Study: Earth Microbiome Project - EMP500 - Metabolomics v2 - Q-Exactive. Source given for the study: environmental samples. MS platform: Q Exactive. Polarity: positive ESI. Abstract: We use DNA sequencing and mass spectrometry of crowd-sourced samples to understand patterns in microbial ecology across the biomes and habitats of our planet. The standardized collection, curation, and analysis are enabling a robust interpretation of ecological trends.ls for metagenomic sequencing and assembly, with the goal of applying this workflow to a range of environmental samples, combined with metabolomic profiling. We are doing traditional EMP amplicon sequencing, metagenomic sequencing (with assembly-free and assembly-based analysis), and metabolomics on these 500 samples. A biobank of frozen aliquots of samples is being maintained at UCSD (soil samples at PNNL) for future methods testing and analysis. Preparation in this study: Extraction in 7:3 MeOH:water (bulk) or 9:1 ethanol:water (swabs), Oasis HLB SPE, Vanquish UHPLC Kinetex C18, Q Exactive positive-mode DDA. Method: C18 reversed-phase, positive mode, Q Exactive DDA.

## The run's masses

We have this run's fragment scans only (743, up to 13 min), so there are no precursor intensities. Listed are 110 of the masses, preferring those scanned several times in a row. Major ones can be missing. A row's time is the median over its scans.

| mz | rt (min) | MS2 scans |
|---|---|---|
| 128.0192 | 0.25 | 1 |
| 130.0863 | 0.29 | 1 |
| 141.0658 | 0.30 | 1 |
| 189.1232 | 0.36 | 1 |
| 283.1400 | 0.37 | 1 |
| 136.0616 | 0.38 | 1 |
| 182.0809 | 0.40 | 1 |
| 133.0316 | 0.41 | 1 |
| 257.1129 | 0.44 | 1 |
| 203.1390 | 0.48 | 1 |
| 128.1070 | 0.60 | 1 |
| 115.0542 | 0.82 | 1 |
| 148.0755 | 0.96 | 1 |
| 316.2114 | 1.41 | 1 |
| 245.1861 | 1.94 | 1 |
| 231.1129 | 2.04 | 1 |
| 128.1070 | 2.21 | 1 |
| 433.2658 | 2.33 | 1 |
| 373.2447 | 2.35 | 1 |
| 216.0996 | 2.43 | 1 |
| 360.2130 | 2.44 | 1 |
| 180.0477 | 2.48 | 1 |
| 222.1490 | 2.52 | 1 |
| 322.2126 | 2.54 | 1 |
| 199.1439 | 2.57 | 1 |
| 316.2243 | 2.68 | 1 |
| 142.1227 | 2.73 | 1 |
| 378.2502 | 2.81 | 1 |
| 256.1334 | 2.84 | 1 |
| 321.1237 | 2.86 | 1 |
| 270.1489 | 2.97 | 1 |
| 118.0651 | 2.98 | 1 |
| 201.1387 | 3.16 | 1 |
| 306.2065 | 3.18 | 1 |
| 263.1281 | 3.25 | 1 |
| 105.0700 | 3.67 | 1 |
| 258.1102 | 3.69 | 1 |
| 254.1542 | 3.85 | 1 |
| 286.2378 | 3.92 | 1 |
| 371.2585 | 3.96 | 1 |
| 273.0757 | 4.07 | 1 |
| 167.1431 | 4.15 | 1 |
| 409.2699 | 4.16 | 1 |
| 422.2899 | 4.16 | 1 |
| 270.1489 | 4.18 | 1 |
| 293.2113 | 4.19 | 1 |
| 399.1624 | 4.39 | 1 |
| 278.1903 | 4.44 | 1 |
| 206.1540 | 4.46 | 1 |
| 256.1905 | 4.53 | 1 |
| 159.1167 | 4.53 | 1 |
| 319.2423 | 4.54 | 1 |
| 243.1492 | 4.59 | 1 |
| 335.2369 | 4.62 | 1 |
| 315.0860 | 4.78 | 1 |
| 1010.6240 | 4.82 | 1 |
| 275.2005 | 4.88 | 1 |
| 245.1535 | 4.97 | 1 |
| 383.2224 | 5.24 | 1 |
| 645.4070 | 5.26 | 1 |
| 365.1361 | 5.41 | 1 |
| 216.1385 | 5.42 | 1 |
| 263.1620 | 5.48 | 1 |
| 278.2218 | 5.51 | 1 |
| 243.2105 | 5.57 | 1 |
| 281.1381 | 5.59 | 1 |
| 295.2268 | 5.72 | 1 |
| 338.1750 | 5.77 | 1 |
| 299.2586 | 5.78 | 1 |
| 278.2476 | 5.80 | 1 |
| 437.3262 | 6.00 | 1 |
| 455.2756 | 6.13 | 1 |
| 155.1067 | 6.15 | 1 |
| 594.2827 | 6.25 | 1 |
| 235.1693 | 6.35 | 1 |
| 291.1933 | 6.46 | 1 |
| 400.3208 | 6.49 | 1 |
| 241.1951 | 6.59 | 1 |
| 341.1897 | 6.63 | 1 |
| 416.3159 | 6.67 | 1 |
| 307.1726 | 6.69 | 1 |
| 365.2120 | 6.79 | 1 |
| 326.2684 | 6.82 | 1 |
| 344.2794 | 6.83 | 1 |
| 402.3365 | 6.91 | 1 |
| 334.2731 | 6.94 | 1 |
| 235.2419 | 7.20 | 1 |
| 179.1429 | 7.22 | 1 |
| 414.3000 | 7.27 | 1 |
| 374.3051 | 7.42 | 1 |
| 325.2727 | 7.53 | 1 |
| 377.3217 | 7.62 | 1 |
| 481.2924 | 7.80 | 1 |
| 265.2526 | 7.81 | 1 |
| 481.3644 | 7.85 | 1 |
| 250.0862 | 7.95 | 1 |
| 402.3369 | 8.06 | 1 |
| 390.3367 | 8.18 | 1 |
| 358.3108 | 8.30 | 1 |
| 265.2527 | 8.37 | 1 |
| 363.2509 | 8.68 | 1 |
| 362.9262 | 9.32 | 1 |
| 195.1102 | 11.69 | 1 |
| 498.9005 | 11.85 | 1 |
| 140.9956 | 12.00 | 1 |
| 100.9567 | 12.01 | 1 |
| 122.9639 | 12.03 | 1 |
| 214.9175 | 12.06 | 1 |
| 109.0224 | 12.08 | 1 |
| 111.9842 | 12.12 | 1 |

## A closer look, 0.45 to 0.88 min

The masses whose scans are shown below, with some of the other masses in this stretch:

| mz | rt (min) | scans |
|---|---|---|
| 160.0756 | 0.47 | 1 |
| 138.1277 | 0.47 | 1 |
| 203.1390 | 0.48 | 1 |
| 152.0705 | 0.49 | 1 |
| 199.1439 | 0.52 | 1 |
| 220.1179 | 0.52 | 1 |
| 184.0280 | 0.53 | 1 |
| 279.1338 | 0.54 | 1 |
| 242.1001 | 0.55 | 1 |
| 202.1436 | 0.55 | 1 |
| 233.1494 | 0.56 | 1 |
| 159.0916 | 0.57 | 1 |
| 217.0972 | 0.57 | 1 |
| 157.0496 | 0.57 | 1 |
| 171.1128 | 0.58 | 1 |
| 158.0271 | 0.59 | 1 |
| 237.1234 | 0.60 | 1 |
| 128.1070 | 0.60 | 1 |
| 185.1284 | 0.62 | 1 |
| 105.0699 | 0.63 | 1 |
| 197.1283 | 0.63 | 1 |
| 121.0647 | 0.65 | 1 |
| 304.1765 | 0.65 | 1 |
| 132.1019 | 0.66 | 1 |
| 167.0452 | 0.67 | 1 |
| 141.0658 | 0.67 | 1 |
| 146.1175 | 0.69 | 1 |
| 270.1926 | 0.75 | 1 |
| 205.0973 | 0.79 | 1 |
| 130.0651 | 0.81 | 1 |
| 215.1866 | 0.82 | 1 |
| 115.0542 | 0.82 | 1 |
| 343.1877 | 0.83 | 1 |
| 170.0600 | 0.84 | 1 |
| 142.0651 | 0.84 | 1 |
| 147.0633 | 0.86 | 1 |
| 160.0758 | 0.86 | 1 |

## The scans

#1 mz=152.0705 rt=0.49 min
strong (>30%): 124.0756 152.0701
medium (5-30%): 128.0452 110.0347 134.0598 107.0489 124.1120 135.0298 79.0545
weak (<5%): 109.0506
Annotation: The ion is C8H10NO2+. May be an in-source fragment. (p = 0.99).
Annotated peaks:
- m/z 79.0545 C6H7+ (loss of C2H3NO2)
- m/z 107.0489 C7H7O+ (loss of CH3NO)
- m/z 124.0756 C7H10NO+ (loss of CO)
- m/z 134.0598 C8H8NO+ (loss of H2O)
- m/z 152.0701 precursor

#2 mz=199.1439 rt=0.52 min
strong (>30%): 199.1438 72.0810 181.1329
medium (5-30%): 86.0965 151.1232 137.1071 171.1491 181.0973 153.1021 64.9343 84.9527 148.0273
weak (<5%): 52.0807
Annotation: The ion is C10H19N2O2+. (p = 0.98).
Annotated peaks:
- m/z 72.0810 C4H10N+ (loss of C6H9NO2)
- m/z 86.0965 C5H12N+ (loss of C5H7NO2)
- m/z 137.1071 C8H13N2+ (loss of C2H6O2)
- m/z 151.1232 C9H15N2+ (loss of CH4O2)
- m/z 153.1021 C8H13N2O+ (loss of C2H6O)
- m/z 171.1491 C9H19N2O+ (loss of CO)
- m/z 181.1329 C10H17N2O+ (loss of H2O)
- m/z 199.1438 precursor

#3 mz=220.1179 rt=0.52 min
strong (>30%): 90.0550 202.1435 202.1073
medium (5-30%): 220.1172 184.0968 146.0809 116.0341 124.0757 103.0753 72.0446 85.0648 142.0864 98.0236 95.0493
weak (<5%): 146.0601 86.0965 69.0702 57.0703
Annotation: [M+H]+, C9H17NO5, CC(C)(CO)C(O)C(=O)NCCC(=O)O, pantothenic acid [level 2]. Belongs to Organooxygen compounds.
Annotated peaks:
- m/z 57.0703 C4H9+ (loss of C5H9NO5)
- m/z 69.0702 C5H9+ (loss of C4H9NO5)
- m/z 72.0446 C3H6NO+ (loss of C6H12O4)
- m/z 85.0648 C5H9O+ (loss of C4H9NO4)
- m/z 86.0965 C5H12N+ (loss of C4H6O5)
- m/z 90.0550 C3H8NO2+ (loss of C6H10O3)
- m/z 95.0493 C6H7O+
- m/z 98.0236 C4H4NO2+
- m/z 103.0753 C5H11O2+ (loss of C4H7NO3)
- m/z 116.0341 C4H6NO3+ (loss of C5H12O2)
- m/z 124.0757 C7H10NO+
- m/z 142.0864 C7H12NO2+ (loss of C2H6O3)
- m/z 184.0968 C9H14NO3+ (loss of 2 H2O)
- m/z 202.1073 C9H16NO4+ (loss of H2O)
- m/z 220.1172 precursor

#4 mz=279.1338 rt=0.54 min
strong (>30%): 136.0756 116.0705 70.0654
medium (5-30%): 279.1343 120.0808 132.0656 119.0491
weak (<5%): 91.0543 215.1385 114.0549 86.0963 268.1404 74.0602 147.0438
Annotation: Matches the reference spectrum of tyrosyl-proline. Formula C14H18N2O4, ion [M+H]+, structure NC(Cc1ccc(O)cc1)C(=O)N1CCCC1C(=O)O. Stereochemistry is not determined. Compound class: Organic acids and derivatives / Carboxylic acids and derivatives.
Annotated peaks:
- m/z 70.0654 C4H8N+ pyrrolinium (proline/pyrrolidine immonium)
- m/z 86.0963 C5H12N+ (loss of C9H7NO4)
- m/z 91.0543 C7H7+ benzyl/tropylium
- m/z 114.0549 C5H8NO2+ (loss of C9H11NO2)
- m/z 116.0705 C5H10NO2+ (loss of C9H9NO2)
- m/z 119.0491 C8H7O+ (loss of C6H12N2O3)
- m/z 120.0808 C8H10N+ phenylalanine immonium
- m/z 136.0756 C8H10NO+ tyrosine immonium
- m/z 147.0438 C9H7O2+ (loss of C5H12N2O2)
- m/z 279.1343 precursor

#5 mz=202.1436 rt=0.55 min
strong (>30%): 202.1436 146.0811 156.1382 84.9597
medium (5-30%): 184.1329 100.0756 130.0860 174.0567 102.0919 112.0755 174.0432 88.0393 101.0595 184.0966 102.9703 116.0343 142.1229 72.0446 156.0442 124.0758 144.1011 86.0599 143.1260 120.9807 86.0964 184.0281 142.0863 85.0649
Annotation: C10H20NO3+; most likely C10H19NO3 as [M+H]+. No structure assigned. (p = 0.92).
Possible structures for C10H19NO3 [M+H]+ (probability):
- CC(=O)CC(C)NC(C(=O)O)C(C)C, p=39%
- 1-boc-4-piperidinol, CC(C)(C)OC(=O)N1CCC(O)CC1, p=3%
- something else, p=58%
Annotated peaks:
- m/z 72.0446 C3H6NO+ (loss of C7H14O2)
- m/z 85.0649 C5H9O+ (loss of C5H11NO2)
- m/z 86.0599 C4H8NO+ (loss of C6H12O2)
- m/z 86.0964 C5H12N+ (loss of C5H8O3)
- m/z 88.0393 C3H6NO2+ (loss of C7H14O)
- m/z 100.0756 C5H10NO+ (loss of C5H10O2)
- m/z 101.0595 C5H9O2+ (loss of C5H11NO)
- m/z 102.0919 C5H12NO+ (loss of C5H8O2)
- m/z 112.0755 C6H10NO+ (loss of C4H10O2)
- m/z 116.0343 C4H6NO3+ (loss of C6H14)
- m/z 124.0758 C7H10NO+
- m/z 130.0860 C6H12NO2+ (loss of C4H8O)
- m/z 142.0863 C7H12NO2+ (loss of C3H8O)
- m/z 142.1229 C8H16NO+ (loss of C2H4O2)
- m/z 144.1011 C7H14NO2+ (loss of C3H6O)
- m/z 146.0811 C6H12NO3+ (loss of C4H8)
- m/z 156.1382 C9H18NO+ (loss of CH2O2)
- m/z 184.1329 C10H18NO2+ (loss of H2O)
- m/z 202.1436 precursor

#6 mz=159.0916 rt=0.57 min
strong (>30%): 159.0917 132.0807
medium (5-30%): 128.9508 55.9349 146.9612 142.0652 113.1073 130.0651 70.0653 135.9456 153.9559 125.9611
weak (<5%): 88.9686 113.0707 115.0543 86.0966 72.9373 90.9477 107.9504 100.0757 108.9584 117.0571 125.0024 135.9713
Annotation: The ion is C10H11N2+. (p = 1.00).
Possible structures for C10H12N2O [M+H-H2O]+ (probability):
- 2-amino-1-(1H-indol-3-yl)ethanol, NCC(O)c1c[nH]c2ccccc12, p=11%
- something else, p=89%
Annotated peaks:
- m/z 70.0653 C4H8N+ (loss of C6H3N)
- m/z 115.0543 C9H7+ (loss of CH4N2)
- m/z 130.0651 C9H8N+ (loss of CH3N)
- m/z 132.0807 C9H10N+ (loss of HCN)
- m/z 142.0652 C10H8N+ (loss of NH3)
- m/z 159.0917 precursor

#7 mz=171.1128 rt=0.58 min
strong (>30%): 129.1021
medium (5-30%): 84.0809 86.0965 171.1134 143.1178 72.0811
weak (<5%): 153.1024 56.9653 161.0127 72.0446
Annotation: The ion is C8H15N2O2+. (p = 1.00). Class: Carboxylic acids and derivatives.
Annotated peaks:
- m/z 72.0811 C4H10N+ (loss of C4H5NO2)
- m/z 84.0809 C5H10N+ (loss of C3H5NO2)
- m/z 86.0965 C5H12N+ (loss of C3H3NO2)
- m/z 129.1021 C6H13N2O+ (loss of C2H2O)
- m/z 143.1178 C7H15N2O+ (loss of CO)
- m/z 153.1024 C8H13N2O+ (loss of H2O)
- m/z 171.1134 precursor

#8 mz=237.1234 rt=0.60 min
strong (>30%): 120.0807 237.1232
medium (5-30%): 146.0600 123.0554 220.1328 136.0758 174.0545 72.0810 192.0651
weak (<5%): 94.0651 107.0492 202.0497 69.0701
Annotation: C12H17N2O3+; most likely C12H16N2O3 as [M+H]+. No structure assigned. (p = 0.91).
Annotated peaks:
- m/z 72.0810 C4H10N+ (loss of C8H7NO3)
- m/z 94.0651 C6H8N+ (loss of C6H9NO3)
- m/z 120.0807 C8H10N+ (loss of C4H7NO3)
- m/z 123.0554 C6H7N2O+ (loss of C6H10O2)
- m/z 136.0758 C8H10NO+ (loss of C4H7NO2)
- m/z 146.0600 C9H8NO+ (loss of C3H9NO2)
- m/z 174.0545 C10H8NO2+
- m/z 192.0651 C10H10NO3+ (loss of C2H7N)
- m/z 237.1232 precursor

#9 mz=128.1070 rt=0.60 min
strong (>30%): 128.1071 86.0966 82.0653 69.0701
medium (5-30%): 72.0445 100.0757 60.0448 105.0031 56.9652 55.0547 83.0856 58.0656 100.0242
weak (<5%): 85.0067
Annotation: The ion is C7H14NO+. (p = 0.99).
Annotated peaks:
- m/z 55.0547 C4H7+ (loss of C3H7NO)
- m/z 58.0656 C3H8N+ (loss of C4H6O)
- m/z 60.0448 C2H6NO+ (loss of C5H8)
- m/z 69.0701 C5H9+ (loss of C2H5NO)
- m/z 72.0445 C3H6NO+ (loss of C4H8)
- m/z 82.0653 C5H8N+ (loss of C2H6O)
- m/z 83.0856 C6H11+ (loss of CH3NO)
- m/z 86.0966 C5H12N+ (loss of C2H2O)
- m/z 100.0757 C5H10NO+ (loss of C2H4)
- m/z 128.1071 precursor

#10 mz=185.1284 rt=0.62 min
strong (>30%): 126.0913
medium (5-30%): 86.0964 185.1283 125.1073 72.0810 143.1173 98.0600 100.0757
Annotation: The ion is C9H17N2O2+. (p = 1.00).
Annotated peaks:
- m/z 72.0810 C4H10N+ (loss of C5H7NO2)
- m/z 86.0964 C5H12N+ (loss of C4H5NO2)
- m/z 98.0600 C5H8NO+ (loss of C4H9NO)
- m/z 100.0757 C5H10NO+ (loss of C4H7NO)
- m/z 125.1073 C7H13N2+ (loss of C2H4O2)
- m/z 126.0913 C7H12NO+ (loss of C2H5NO)
- m/z 143.1173 C7H15N2O+ (loss of C2H2O)
- m/z 185.1283 precursor

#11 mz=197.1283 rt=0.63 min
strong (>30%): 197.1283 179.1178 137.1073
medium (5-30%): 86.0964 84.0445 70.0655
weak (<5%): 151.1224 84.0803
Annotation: C10H17N2O2+; most likely C10H16N2O2 as [M+H]+. No structure assigned. (p = 0.87).
Possible structures for C10H16N2O2 [M+H]+ (probability):
- Fasoracetam, O=C1CCC(C(=O)N2CCCCC2)N1, p=38%
- something else, p=62%
Annotated peaks:
- m/z 70.0655 C4H8N+ (loss of C6H9NO2)
- m/z 84.0445 C4H6NO+ (loss of C6H11NO)
- m/z 86.0964 C5H12N+ (loss of C5H5NO2)
- m/z 137.1073 C8H13N2+ (loss of C2H4O2)
- m/z 151.1224 C9H15N2+ (loss of CH2O2)
- m/z 179.1178 C10H15N2O+ (loss of H2O)
- m/z 197.1283 precursor

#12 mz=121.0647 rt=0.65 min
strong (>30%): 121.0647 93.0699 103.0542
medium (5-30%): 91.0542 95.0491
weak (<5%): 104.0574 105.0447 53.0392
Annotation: The ion is C8H9O+. (p = 1.00).
Annotated peaks:
- m/z 53.0392 C4H5+ (loss of C4H4O)
- m/z 91.0542 C7H7+ (loss of CH2O)
- m/z 93.0699 C7H9+ (loss of CO)
- m/z 95.0491 C6H7O+ (loss of C2H2)
- m/z 103.0542 C8H7+ (loss of H2O)
- m/z 121.0647 precursor

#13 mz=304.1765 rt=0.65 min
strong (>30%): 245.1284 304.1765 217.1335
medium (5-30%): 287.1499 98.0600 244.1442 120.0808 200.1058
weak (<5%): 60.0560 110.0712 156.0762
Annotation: C15H22N5O2+; most likely C15H21N5O2 as [M+H]+. No structure assigned. (p = 0.97). Class: Carboxylic acids and derivatives.
Possible structures for C15H21N5O2 [M+H]+ (probability):
- N=C(N)NCCCC1NC(=O)C(Cc2ccccc2)NC1=O, p=63%
- something else, p=37%
Annotated peaks:
- m/z 98.0600 C5H8NO+
- m/z 110.0712 C5H8N3+ (loss of C10H14N2O2)
- m/z 120.0808 C8H10N+ (loss of C7H12N4O2)
- m/z 217.1335 C13H17N2O+ (loss of C2H5N3O)
- m/z 244.1442 C14H18N3O+ (loss of CH4N2O)
- m/z 245.1284 C14H17N2O2+ (loss of CH5N3)
- m/z 287.1499 C15H19N4O2+ (loss of NH3)
- m/z 304.1765 precursor

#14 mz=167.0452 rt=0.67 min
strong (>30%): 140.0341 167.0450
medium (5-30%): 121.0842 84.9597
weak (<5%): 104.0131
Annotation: C7H7N2O3+; most likely C7H6N2O3 as [M+H]+. No structure assigned. (p = 0.98). Class: Pyridines and derivatives.
Possible structures for C7H6N2O3 [M+H]+ (probability):
- 6-carbamoylpyridine-2-carboxylic acid, NC(=O)c1cccc(C(=O)O)n1, p=12%
- 2-carbamoylpyridine-4-carboxylic acid, NC(=O)c1cc(C(=O)O)ccn1, p=8%
- something else, p=80%
Annotated peaks:
- m/z 140.0341 C6H6NO3+ (loss of HCN)
- m/z 167.0450 precursor

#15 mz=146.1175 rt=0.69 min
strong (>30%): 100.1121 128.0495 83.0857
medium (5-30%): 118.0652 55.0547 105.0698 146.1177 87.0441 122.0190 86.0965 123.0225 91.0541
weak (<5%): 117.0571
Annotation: The ion is C7H16NO2+. (p = 1.00). Class: Carboxylic acids and derivatives.
Annotated peaks:
- m/z 55.0547 C4H7+ (loss of C3H9NO2)
- m/z 83.0857 C6H11+ (loss of CH5NO2)
- m/z 86.0965 C5H12N+ (loss of C2H4O2)
- m/z 87.0441 C4H7O2+ (loss of C3H9N)
- m/z 100.1121 C6H14N+ (loss of CH2O2)
- m/z 146.1177 precursor

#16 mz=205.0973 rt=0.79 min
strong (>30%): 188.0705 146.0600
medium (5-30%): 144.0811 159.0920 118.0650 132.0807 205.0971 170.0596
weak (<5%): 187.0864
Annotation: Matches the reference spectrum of Tryptophan. Formula C11H12N2O2, ion [M+H]+, structure NC(Cc1c[nH]c2ccccc12)C(=O)O. Could also be O=C(O)CNCc1c[nH]c2ccccc12. Class: Organoheterocyclic compounds / Indoles and derivatives.
Annotated peaks:
- m/z 118.0650 C8H8N+ (loss of C3H5NO2)
- m/z 132.0807 C9H10N+ (loss of C2H3NO2)
- m/z 144.0811 C10H10N+ (loss of CH3NO2)
- m/z 146.0600 C9H8NO+ (loss of C2H5NO)
- m/z 159.0920 C10H11N2+ (loss of CH2O2)
- m/z 170.0596 C11H8NO+ (loss of H2O + NH3)
- m/z 188.0705 C11H10NO2+ (loss of NH3)
- m/z 205.0971 precursor

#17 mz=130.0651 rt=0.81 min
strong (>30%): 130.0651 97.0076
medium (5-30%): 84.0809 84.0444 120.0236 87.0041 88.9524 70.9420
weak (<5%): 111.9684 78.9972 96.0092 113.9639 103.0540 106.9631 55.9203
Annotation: Best ion formula, uncertain: C9H8N+.

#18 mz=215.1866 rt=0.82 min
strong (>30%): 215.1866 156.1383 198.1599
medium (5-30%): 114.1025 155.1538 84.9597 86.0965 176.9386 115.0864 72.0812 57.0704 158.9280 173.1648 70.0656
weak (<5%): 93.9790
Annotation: C10H23N4O+; most likely C10H22N4O as [M+H]+. No structure assigned. (p = 0.97).
Possible structures for C10H22N4O [M+H]+ (probability):
- CC(C)CC(=O)NCCCCNC(=N)N (in silico), p=10%
- N-[4-(diaminomethylideneamino)butyl]pentanamide, CCCCC(=O)NCCCCNC(=N)N (in silico), p=3%
- something else, p=87%
Annotated peaks:
- m/z 57.0704 C4H9+ (loss of C6H14N4O)
- m/z 70.0656 C4H8N+ (loss of C6H15N3O)
- m/z 72.0812 C4H10N+ (loss of C6H13N3O)
- m/z 86.0965 C5H12N+ (loss of C5H11N3O)
- m/z 114.1025 C5H12N3+ (loss of C5H11NO)
- m/z 115.0864 C5H11N2O+ (loss of C5H12N2)
- m/z 155.1538 C9H19N2+ (loss of CH4N2O)
- m/z 156.1383 C9H18NO+ (loss of CH5N3)
- m/z 173.1648 C9H21N2O+ (loss of CH2N2)
- m/z 198.1599 C10H20N3O+ (loss of NH3)
- m/z 215.1866 precursor

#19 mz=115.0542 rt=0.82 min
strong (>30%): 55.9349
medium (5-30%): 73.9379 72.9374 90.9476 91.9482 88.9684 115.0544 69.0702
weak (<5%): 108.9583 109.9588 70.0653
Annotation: Reads as inorganic or metal-containing ion. (p = 0.80)

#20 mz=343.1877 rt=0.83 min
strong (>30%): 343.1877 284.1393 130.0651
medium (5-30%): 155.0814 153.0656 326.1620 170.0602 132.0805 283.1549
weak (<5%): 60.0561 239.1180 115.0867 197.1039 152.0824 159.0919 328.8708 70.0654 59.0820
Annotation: Tentatively NC(N)=NCCCC1NC(=O)C(Cc2c[nH]c3ccccc23)NC1=O or a related isomer (C17H22N6O2, [M+H]+). (p = 0.56). Class: Indoles and derivatives.
Annotated peaks:
- m/z 115.0867 C5H11N2O+
- m/z 130.0651 C9H8N+
- m/z 132.0805 C9H10N+
- m/z 152.0824 C7H10N3O+ (loss of C10H13N3O)
- m/z 153.0656 C7H9N2O2+ (loss of C10H14N4)
- m/z 155.0814 C7H11N2O2+ (loss of C10H12N4)
- m/z 170.0602 C11H8NO+ (loss of C6H15N5O)
- m/z 197.1039 C8H13N4O2+ (loss of C9H10N2)
- m/z 239.1180 C15H15N2O+ (loss of C2H8N4O)
- m/z 283.1549 C16H19N4O+ (loss of CH4N2O)
- m/z 284.1393 C16H18N3O2+ (loss of CH5N3)
- m/z 326.1620 C17H20N5O2+ (loss of NH3)
- m/z 343.1877 precursor

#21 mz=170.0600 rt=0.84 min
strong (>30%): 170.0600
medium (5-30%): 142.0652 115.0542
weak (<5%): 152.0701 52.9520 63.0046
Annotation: The ion is C11H8NO+. (p = 1.00).
Annotated peaks:
- m/z 115.0542 C9H7+ (loss of C2HNO)
- m/z 142.0652 C10H8N+ (loss of CO)
- m/z 170.0600 precursor

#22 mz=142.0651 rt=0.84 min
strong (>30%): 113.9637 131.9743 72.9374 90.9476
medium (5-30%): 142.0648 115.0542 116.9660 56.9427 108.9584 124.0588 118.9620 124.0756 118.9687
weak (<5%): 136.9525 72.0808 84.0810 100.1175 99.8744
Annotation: The ion is C10H8N+. May be an in-source fragment. Much of the strong signal is not assigned to this ion.

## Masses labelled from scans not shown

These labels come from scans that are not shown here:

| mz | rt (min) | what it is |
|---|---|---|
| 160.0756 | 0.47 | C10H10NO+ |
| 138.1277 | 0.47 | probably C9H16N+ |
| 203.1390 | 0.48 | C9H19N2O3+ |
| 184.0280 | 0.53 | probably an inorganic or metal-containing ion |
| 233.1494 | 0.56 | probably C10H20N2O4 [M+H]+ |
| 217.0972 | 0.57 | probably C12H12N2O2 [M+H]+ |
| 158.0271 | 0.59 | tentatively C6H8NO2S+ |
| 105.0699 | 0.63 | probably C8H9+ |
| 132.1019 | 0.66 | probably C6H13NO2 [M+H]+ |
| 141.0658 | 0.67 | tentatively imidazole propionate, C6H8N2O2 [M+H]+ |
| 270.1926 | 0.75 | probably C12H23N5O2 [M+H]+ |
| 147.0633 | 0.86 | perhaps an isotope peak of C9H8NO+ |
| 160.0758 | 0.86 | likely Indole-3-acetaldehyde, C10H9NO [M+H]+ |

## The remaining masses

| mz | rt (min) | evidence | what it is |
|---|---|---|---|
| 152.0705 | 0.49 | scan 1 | C8H10NO2+ |
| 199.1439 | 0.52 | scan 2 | C10H19N2O2+ |
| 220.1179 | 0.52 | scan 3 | putatively pantothenic acid, C9H17NO5 [M+H]+ |
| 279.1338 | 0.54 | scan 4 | putatively tyrosyl-proline, C14H18N2O4 [M+H]+ |
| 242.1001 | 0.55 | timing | probably [M+Na]+ of the molecule that gives 220.1179 (putatively pantothenic acid) |
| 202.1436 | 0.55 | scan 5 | probably C10H19NO3 [M+H]+ |
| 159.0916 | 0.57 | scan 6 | C10H11N2+ |
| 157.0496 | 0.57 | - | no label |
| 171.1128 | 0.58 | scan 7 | C8H15N2O2+ |
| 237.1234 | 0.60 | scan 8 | probably C12H16N2O3 [M+H]+ |
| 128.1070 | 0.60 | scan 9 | C7H14NO+ |
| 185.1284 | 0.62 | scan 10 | C9H17N2O2+ |
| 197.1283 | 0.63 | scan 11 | probably C10H16N2O2 [M+H]+ |
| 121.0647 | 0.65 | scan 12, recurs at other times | C8H9O+ (perhaps background, or a peak's tail) |
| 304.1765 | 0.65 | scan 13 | probably C15H21N5O2 [M+H]+ |
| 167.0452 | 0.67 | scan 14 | probably C7H6N2O3 [M+H]+ |
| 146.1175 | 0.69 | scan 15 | C7H16NO2+ |
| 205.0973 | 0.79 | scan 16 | putatively Tryptophan or an isomer, C11H12N2O2 [M+H]+ |
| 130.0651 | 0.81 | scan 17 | tentatively C9H8N+ |
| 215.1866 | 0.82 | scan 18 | probably C10H22N4O [M+H]+ |
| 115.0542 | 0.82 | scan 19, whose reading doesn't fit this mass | no label |
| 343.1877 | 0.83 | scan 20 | tentatively NC(N)=NCCCC1NC(=O)C(Cc2c[nH]c3ccccc23)NC1=O or an isomer, C17H22N6O2 [M+H]+ |
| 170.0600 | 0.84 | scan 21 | C11H8NO+ |
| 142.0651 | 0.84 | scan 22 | probably C10H8N+ (the spectrum may be mixed) |

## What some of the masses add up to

- At 0.52 min, 2 masses probably come from one molecule, putatively pantothenic acid (C9H17NO5): 220.1179 [M+H]+ and 242.1001 [M+Na]+.